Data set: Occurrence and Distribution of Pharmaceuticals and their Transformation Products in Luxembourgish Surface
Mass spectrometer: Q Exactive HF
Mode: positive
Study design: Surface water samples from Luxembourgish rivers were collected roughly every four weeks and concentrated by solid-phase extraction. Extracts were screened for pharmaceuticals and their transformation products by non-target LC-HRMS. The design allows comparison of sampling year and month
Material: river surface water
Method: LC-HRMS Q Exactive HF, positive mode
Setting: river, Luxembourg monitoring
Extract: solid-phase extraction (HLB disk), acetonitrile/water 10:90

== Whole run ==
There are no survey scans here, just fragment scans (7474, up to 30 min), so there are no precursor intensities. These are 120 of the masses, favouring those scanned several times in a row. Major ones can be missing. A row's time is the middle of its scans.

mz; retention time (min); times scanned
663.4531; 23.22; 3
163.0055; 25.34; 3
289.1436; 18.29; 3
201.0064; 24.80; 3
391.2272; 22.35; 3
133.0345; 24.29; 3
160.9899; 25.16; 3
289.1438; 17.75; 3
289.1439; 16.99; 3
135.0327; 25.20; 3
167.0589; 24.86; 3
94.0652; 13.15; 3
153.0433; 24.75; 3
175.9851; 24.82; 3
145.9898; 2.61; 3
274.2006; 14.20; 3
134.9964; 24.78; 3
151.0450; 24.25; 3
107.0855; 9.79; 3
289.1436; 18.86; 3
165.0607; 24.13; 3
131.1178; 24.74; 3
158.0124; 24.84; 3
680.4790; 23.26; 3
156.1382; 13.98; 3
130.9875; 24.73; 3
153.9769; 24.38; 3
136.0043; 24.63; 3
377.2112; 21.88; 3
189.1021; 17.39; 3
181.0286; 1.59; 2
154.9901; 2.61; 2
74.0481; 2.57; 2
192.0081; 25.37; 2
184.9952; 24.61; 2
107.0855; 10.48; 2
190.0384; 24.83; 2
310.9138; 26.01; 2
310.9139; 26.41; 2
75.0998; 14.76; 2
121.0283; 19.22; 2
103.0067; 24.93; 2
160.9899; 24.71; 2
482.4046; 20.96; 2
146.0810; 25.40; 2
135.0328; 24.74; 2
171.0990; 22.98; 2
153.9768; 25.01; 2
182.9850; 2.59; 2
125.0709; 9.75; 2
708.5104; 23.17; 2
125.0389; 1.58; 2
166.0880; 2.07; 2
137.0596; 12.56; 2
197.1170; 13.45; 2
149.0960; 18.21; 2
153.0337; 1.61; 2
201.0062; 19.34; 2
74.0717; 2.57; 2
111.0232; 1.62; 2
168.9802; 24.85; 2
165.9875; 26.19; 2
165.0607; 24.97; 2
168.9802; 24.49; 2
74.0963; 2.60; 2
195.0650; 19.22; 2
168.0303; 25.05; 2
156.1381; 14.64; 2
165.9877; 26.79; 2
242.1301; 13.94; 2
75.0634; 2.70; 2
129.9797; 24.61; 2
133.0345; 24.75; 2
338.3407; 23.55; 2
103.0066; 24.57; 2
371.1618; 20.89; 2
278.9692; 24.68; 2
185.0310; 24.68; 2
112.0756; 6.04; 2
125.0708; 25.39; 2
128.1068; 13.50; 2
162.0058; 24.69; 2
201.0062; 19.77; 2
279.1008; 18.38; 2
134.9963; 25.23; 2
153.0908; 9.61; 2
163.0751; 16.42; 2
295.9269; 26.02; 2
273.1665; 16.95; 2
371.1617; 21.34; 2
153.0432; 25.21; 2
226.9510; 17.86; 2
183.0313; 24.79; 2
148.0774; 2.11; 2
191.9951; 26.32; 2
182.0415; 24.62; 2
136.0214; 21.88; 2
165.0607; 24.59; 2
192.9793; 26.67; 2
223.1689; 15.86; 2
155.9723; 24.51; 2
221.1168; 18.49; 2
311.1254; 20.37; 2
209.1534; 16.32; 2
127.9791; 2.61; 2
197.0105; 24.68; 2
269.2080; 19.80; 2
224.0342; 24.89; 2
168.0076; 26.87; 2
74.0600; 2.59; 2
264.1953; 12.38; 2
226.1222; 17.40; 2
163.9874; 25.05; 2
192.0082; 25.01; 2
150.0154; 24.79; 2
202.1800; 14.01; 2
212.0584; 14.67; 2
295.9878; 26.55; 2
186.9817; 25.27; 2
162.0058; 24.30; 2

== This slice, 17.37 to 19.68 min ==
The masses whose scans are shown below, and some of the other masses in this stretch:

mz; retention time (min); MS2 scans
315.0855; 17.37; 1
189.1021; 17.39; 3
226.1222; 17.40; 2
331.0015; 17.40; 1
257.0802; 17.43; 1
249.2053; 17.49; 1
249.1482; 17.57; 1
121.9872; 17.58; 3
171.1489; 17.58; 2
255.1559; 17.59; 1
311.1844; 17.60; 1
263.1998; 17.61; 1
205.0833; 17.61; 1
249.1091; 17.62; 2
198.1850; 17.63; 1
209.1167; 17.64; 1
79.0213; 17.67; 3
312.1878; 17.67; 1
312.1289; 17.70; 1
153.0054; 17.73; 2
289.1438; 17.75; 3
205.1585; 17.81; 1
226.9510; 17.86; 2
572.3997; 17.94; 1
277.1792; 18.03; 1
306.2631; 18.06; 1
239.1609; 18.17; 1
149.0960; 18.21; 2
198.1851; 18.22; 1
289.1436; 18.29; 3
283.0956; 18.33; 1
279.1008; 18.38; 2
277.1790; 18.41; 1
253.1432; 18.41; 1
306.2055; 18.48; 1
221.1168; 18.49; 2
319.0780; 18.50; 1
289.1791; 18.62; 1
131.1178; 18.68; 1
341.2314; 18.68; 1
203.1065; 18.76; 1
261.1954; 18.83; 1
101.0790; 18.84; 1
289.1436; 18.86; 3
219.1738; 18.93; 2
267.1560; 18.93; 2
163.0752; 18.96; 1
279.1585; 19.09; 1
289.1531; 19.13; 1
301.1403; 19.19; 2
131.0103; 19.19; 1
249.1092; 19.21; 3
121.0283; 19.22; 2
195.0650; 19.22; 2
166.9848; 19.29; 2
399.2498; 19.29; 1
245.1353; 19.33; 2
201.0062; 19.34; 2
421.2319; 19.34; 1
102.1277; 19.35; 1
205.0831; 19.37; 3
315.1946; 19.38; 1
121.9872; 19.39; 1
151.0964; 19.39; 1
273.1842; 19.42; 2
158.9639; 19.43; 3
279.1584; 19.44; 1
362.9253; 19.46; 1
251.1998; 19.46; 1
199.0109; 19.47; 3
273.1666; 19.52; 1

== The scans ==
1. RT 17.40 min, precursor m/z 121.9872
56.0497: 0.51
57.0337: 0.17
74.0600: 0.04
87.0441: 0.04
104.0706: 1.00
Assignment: Likely inorganic or metal-containing ion. This scan alone may not settle the call. Estimated probability 0.72.

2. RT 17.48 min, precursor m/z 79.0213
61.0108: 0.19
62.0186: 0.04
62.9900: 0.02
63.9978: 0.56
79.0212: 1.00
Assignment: C2H6OS, seen as [M+H]+; assigned to Dimethyl sulfoxide, C[S+](C)[O-]. Estimated probability 0.90.
Ranked candidates for C2H6OS [M+H]+: Dimethyl sulfoxide, C[S+](C)[O-]: 0.90; none of these: 0.10
Peak formulas, by exact mass: 61.0108 C2H5S+; 79.0212 C2H7OS+ (precursor)

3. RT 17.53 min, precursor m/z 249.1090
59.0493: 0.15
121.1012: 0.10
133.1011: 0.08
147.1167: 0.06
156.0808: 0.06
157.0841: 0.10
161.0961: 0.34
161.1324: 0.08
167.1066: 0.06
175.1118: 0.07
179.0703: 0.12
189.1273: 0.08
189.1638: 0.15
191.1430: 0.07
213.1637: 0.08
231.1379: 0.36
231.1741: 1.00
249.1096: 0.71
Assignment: Tentative composition C12H18NaO4+. Another ion of the same compound would help confirm this.

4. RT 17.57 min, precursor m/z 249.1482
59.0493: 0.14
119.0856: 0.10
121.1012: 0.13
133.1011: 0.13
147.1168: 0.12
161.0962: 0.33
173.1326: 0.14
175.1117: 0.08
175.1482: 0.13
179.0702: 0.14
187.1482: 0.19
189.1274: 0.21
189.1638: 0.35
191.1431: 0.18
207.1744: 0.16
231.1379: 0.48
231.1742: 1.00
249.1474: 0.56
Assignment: Ion C15H21O3+, likely [M+H]+ of C15H20O3; structure open. Estimated probability 0.83.
Peak formulas, by exact mass: 59.0493 C3H7O+; 119.0856 C9H11+; 121.1012 C9H13+; 133.1011 C10H13+; 147.1168 C11H15+; 161.0962 C11H13O+; 173.1326 C13H17+; 175.1117 C12H15O+; 175.1482 C13H19+; 179.0702 C10H11O3+; 187.1482 C14H19+; 189.1274 C13H17O+; 191.1431 C13H19O+; 231.1379 C15H19O2+; 249.1474 C15H21O3+ (precursor)

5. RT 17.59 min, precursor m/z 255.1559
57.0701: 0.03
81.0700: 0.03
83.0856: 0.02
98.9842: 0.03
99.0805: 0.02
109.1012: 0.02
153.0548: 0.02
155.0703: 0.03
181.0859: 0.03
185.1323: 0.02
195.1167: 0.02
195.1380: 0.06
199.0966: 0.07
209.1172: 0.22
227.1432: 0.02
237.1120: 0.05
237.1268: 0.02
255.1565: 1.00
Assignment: By mass alone: 83.0856 C6H11+, 57.0701 C4H9+. No confident formula. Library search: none.

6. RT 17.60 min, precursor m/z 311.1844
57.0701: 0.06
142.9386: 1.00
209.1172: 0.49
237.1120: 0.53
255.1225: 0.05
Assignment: Ion C17H27O5+, likely [M+H]+ of C17H26O5; structure open. This scan alone may not settle the call. Estimated probability 0.79.
Peak formulas, by exact mass: 57.0701 C4H9+; 209.1172 C12H17O3+; 237.1120 C13H17O4+; 255.1225 C13H19O5+

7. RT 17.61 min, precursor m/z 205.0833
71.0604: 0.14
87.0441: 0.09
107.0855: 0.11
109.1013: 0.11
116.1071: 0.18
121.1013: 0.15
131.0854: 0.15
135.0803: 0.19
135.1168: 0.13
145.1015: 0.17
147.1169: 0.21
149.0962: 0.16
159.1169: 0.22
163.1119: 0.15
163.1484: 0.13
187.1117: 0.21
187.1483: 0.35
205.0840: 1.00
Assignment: Composition C10H14NaO3+; not identified further. Another ion of the same compound would help confirm this.

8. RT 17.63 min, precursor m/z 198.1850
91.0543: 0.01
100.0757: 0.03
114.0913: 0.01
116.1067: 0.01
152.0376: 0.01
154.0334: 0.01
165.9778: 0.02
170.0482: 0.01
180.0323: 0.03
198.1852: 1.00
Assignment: Composition C12H24NO+; not identified further. This scan alone may not settle the call.

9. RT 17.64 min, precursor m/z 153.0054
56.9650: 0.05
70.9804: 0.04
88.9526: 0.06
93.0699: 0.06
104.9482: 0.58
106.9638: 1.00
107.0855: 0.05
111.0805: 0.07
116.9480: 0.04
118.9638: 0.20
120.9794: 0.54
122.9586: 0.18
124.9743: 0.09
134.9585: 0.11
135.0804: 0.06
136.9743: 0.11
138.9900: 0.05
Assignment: Likely inorganic or metal-containing ion. This scan alone may not settle the call. Estimated probability 0.78.

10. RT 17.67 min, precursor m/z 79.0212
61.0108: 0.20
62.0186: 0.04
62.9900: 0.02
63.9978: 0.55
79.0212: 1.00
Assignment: C2H6OS, seen as [M+H]+; assigned to Dimethyl sulfoxide, C[S+](C)[O-]. Estimated probability 0.90.
Ranked candidates for C2H6OS [M+H]+: Dimethyl sulfoxide, C[S+](C)[O-]: 0.90; none of these: 0.10
Peak formulas, by exact mass: 61.0108 C2H5S+; 79.0212 C2H7OS+ (precursor)

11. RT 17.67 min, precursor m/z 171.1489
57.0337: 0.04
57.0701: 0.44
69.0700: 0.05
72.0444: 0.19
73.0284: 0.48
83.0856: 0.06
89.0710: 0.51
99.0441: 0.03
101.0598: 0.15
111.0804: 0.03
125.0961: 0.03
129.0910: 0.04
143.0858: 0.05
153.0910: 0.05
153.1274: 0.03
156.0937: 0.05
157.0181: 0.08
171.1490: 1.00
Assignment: Tentatively 3-Cyclohexyl-1,1-dimethylurea, CN(C)C(=O)NC1CCCCC1 (C9H18N2O, [M+H]+). This scan alone may not settle the call. Estimated probability 0.51.
Ranked candidates for C9H18N2O [M+H]+: 3-Cyclohexyl-1,1-dimethylurea, CN(C)C(=O)NC1CCCCC1: 0.51; N,N,4,4,6-pentamethyl-5,6-dihydro-1,3-oxazin-2-amine, CC1CC(C)(C)N=C(N(C)C)O1: 0.05; none of these: 0.44
Peak formulas, by exact mass: 57.0337 C3H5O+; 57.0701 C4H9+; 69.0700 C5H9+; 72.0444 C3H6NO+; 83.0856 C6H11+; 89.0710 C3H9N2O+; 111.0804 C7H11O+; 125.0961 C8H13O+; 171.1490 C9H19N2O+ (precursor)

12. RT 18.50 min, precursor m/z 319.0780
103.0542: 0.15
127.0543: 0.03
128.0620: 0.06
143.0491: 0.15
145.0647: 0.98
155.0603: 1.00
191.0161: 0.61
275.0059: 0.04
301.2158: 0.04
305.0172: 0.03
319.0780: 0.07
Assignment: Ion C20H15O2S+, likely [M+H]+ of C20H14O2S; structure open. Estimated probability 0.96. Likely class: Naphthalenes.
Ranked candidates for C20H14O2S [M+H]+: 2-naphthalen-2-ylsulfonylnaphthalene, O=S(=O)(c1ccc2ccccc2c1)c1ccc2ccccc2c1: 0.24; 2-naphthalen-1-ylsulfonylnaphthalene, O=S(=O)(c1ccc2ccccc2c1)c1cccc2ccccc12: 0.12; 1-naphthalen-1-ylsulfonylnaphthalene, O=S(=O)(c1cccc2ccccc12)c1cccc2ccccc12: 0.07; none of these: 0.57
Peak formulas, by exact mass: 103.0542 C8H7+; 143.0491 C10H7O+; 145.0647 C10H9O+; 191.0161 C10H7O2S+; 319.0780 C20H15O2S+ (precursor)

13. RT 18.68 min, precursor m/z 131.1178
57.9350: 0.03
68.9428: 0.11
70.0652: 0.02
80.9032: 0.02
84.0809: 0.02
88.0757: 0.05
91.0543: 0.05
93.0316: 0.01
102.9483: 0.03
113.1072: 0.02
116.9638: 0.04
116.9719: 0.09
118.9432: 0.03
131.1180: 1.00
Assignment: Composition C6H15N2O+; not identified further.

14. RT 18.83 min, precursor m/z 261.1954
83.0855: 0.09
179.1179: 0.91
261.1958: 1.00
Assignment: Tentative composition C16H25N2O+. Estimated probability 0.66.
Peak formulas, by exact mass: 83.0855 C6H11+; 179.1179 C10H15N2O+; 261.1958 C16H25N2O+ (precursor)

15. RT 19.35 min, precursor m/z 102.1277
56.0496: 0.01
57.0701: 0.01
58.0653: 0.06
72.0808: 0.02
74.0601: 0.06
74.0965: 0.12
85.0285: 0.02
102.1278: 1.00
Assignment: Likely Triethylamine, CCN(CC)CC (C6H15N, [M+H]+). Estimated probability 0.75.
Ranked candidates for C6H15N [M+H]+: Triethylamine, CCN(CC)CC: 0.75; none of these: 0.25
Peak formulas, by exact mass: 57.0701 C4H9+; 58.0653 C3H8N+; 72.0808 C4H10N+; 74.0965 C4H12N+; 102.1278 C6H16N+ (precursor)

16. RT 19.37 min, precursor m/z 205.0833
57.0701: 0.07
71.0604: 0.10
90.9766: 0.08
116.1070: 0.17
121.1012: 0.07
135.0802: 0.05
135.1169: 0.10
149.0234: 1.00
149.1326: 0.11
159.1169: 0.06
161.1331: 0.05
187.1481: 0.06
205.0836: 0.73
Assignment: By mass alone: 121.1012 C9H13+, 71.0604 C3H7N2+, 57.0701 C4H9+. No confident formula. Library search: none.

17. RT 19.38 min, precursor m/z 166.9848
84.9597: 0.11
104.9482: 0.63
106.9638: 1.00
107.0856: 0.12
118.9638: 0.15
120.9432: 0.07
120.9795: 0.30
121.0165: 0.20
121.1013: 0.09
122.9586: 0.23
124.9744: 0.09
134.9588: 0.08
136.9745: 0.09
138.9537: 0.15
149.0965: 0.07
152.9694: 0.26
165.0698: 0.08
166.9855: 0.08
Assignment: Likely inorganic or metal-containing ion. Estimated probability 0.80.

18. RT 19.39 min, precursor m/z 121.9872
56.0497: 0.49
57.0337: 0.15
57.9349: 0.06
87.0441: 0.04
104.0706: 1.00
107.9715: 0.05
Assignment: Likely inorganic or metal-containing ion. This scan alone may not settle the call. Estimated probability 0.69.

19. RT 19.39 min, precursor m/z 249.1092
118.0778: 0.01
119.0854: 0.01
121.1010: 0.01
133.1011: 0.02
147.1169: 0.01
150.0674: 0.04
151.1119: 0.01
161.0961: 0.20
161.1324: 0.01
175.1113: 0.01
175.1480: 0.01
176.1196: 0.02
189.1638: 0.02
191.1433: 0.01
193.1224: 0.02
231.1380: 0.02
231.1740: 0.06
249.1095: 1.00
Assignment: Ion C12H18NaO4+, likely [M+Na]+ of C12H18O4; structure open. Another ion of the same compound would help confirm this. Estimated probability 0.74.
Peak formulas, by exact mass: 119.0854 C9H11+; 121.1010 C9H13+; 133.1011 C10H13+; 147.1169 C11H15+; 150.0674 C9H10O2+•; 151.1119 C10H15O+; 161.0961 C11H13O+; 175.1113 C12H15O+; 249.1095 C12H18NaO4+ (precursor)

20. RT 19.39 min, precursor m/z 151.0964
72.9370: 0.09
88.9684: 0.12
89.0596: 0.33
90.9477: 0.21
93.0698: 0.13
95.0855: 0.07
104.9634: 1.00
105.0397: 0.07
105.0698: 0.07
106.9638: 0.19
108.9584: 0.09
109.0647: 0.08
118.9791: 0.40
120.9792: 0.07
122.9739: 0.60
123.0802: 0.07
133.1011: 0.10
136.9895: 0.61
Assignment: Ion C6H15O4+, likely [M+H]+ of C6H14O4; structure open. Some main peaks are unassigned, so the spectrum may be mixed.

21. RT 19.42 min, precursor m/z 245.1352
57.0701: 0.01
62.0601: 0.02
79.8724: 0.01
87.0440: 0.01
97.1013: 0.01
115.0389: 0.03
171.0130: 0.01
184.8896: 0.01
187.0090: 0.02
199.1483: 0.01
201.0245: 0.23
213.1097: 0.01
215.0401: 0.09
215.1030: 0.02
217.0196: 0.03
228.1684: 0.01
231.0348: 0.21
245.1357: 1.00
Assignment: By mass alone: 62.0601 C2H8NO+, 57.0701 C4H9+. No confident formula. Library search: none.

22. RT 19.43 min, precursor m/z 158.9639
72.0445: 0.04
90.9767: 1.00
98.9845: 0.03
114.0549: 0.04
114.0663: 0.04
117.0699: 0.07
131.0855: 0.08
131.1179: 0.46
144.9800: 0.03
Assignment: Likely salt cluster ion. This scan alone may not settle the call. Estimated probability 0.72.

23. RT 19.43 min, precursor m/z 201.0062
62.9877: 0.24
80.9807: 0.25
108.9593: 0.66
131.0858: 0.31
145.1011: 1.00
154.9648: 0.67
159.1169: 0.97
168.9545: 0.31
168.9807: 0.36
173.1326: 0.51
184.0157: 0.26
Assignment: Losses from the precursor: CH4O to 168.9807, C2H6O to 154.9648. No confident formula. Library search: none.

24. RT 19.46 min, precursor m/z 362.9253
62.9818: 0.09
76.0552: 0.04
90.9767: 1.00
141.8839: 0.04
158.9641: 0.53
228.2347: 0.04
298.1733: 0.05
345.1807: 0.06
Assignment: Likely salt cluster ion. This scan alone may not settle the call. Estimated probability 0.92.

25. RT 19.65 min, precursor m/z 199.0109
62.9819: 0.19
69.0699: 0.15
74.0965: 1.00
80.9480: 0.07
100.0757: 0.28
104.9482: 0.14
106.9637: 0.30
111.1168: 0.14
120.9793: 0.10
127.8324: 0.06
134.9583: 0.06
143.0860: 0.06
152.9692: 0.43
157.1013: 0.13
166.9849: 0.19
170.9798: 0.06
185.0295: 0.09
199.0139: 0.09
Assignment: Likely inorganic or metal-containing ion. Estimated probability 0.80.

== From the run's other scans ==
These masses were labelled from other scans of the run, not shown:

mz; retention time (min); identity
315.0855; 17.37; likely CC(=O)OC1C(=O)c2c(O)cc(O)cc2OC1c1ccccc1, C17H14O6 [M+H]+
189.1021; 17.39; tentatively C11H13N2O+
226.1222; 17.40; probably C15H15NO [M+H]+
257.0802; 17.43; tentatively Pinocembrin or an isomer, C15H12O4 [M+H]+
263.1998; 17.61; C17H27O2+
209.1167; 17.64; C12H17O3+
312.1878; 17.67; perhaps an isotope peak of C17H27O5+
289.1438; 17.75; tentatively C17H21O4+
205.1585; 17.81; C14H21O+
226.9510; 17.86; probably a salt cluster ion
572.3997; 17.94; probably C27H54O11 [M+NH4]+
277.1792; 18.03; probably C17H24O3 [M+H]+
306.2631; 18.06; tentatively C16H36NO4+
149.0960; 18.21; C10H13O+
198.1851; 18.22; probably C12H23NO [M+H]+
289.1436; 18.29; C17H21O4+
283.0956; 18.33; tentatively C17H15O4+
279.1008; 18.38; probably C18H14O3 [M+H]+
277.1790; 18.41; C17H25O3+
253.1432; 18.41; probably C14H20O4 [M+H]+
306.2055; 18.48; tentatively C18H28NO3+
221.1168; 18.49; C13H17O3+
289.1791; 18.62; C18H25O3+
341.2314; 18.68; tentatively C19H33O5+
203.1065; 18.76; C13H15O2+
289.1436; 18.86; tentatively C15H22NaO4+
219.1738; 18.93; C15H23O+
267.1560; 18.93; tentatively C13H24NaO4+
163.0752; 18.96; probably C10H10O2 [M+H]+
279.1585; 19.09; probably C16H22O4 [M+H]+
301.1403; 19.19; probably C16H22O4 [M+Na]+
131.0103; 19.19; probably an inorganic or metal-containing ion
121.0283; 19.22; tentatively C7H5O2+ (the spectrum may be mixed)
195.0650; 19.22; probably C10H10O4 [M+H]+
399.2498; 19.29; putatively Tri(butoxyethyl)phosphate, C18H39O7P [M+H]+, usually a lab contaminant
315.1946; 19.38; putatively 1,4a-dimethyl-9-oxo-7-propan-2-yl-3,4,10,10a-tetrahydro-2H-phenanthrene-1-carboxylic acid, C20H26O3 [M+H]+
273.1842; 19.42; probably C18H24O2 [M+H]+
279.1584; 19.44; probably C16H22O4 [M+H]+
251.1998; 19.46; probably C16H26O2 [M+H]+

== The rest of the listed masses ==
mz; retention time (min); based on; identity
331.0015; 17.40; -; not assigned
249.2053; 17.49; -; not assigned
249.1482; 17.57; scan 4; probably C15H20O3 [M+H]+
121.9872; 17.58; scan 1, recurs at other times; probably an inorganic or metal-containing ion (perhaps background, or a peak's tail)
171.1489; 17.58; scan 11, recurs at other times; tentatively 3-Cyclohexyl-1,1-dimethylurea, C9H18N2O [M+H]+ (perhaps background, or a peak's tail)
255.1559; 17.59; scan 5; not assigned
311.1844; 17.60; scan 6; probably C17H26O5 [M+H]+
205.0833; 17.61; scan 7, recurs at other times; probably C10H14NaO3+ (perhaps background, or a peak's tail)
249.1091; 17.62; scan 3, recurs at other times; tentatively C12H18NaO4+ (perhaps background, or a peak's tail)
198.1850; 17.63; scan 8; probably C12H24NO+
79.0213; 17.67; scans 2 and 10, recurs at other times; Dimethyl sulfoxide, C2H6OS [M+H]+, usually a lab contaminant (perhaps background, or a peak's tail)
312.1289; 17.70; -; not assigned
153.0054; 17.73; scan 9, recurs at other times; probably an inorganic or metal-containing ion (perhaps background, or a peak's tail)
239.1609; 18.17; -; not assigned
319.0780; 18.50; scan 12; probably C20H14O2S [M+H]+
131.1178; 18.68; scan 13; probably C6H15N2O+
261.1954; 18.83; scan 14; tentatively C16H25N2O+
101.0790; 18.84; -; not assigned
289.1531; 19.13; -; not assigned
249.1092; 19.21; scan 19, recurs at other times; probably C12H18O4 [M+Na]+ (perhaps background, or a peak's tail)
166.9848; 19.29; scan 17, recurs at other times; probably an inorganic or metal-containing ion (perhaps background, or a peak's tail)
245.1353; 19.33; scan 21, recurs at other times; not assigned (perhaps background, or a peak's tail)
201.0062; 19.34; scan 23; not assigned
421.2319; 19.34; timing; probably [M+Na]+ of the molecule that gives 399.2498 (putatively Tri(butoxyethyl)phosphate), usually a lab contaminant
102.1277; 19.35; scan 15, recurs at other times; likely Triethylamine, C6H15N [M+H]+, usually a lab contaminant (perhaps background, or a peak's tail)
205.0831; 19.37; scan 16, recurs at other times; not assigned (perhaps background, or a peak's tail)
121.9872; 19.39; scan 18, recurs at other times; probably an inorganic or metal-containing ion (perhaps background, or a peak's tail)
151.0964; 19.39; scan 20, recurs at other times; probably C6H14O4 [M+H]+ (the spectrum may be mixed) (perhaps background, or a peak's tail)
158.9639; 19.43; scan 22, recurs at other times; probably a salt cluster ion (perhaps background, or a peak's tail)
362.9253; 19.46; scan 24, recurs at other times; probably a salt cluster ion (perhaps background, or a peak's tail)
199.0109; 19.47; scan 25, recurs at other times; probably an inorganic or metal-containing ion (perhaps background, or a peak's tail)
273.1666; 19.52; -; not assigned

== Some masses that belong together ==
- At 19.29 min, 2 masses probably come from one molecule, putatively Tri(butoxyethyl)phosphate (C18H39O7P), usually a lab contaminant: 399.2498 [M+H]+ and 421.2319 [M+Na]+.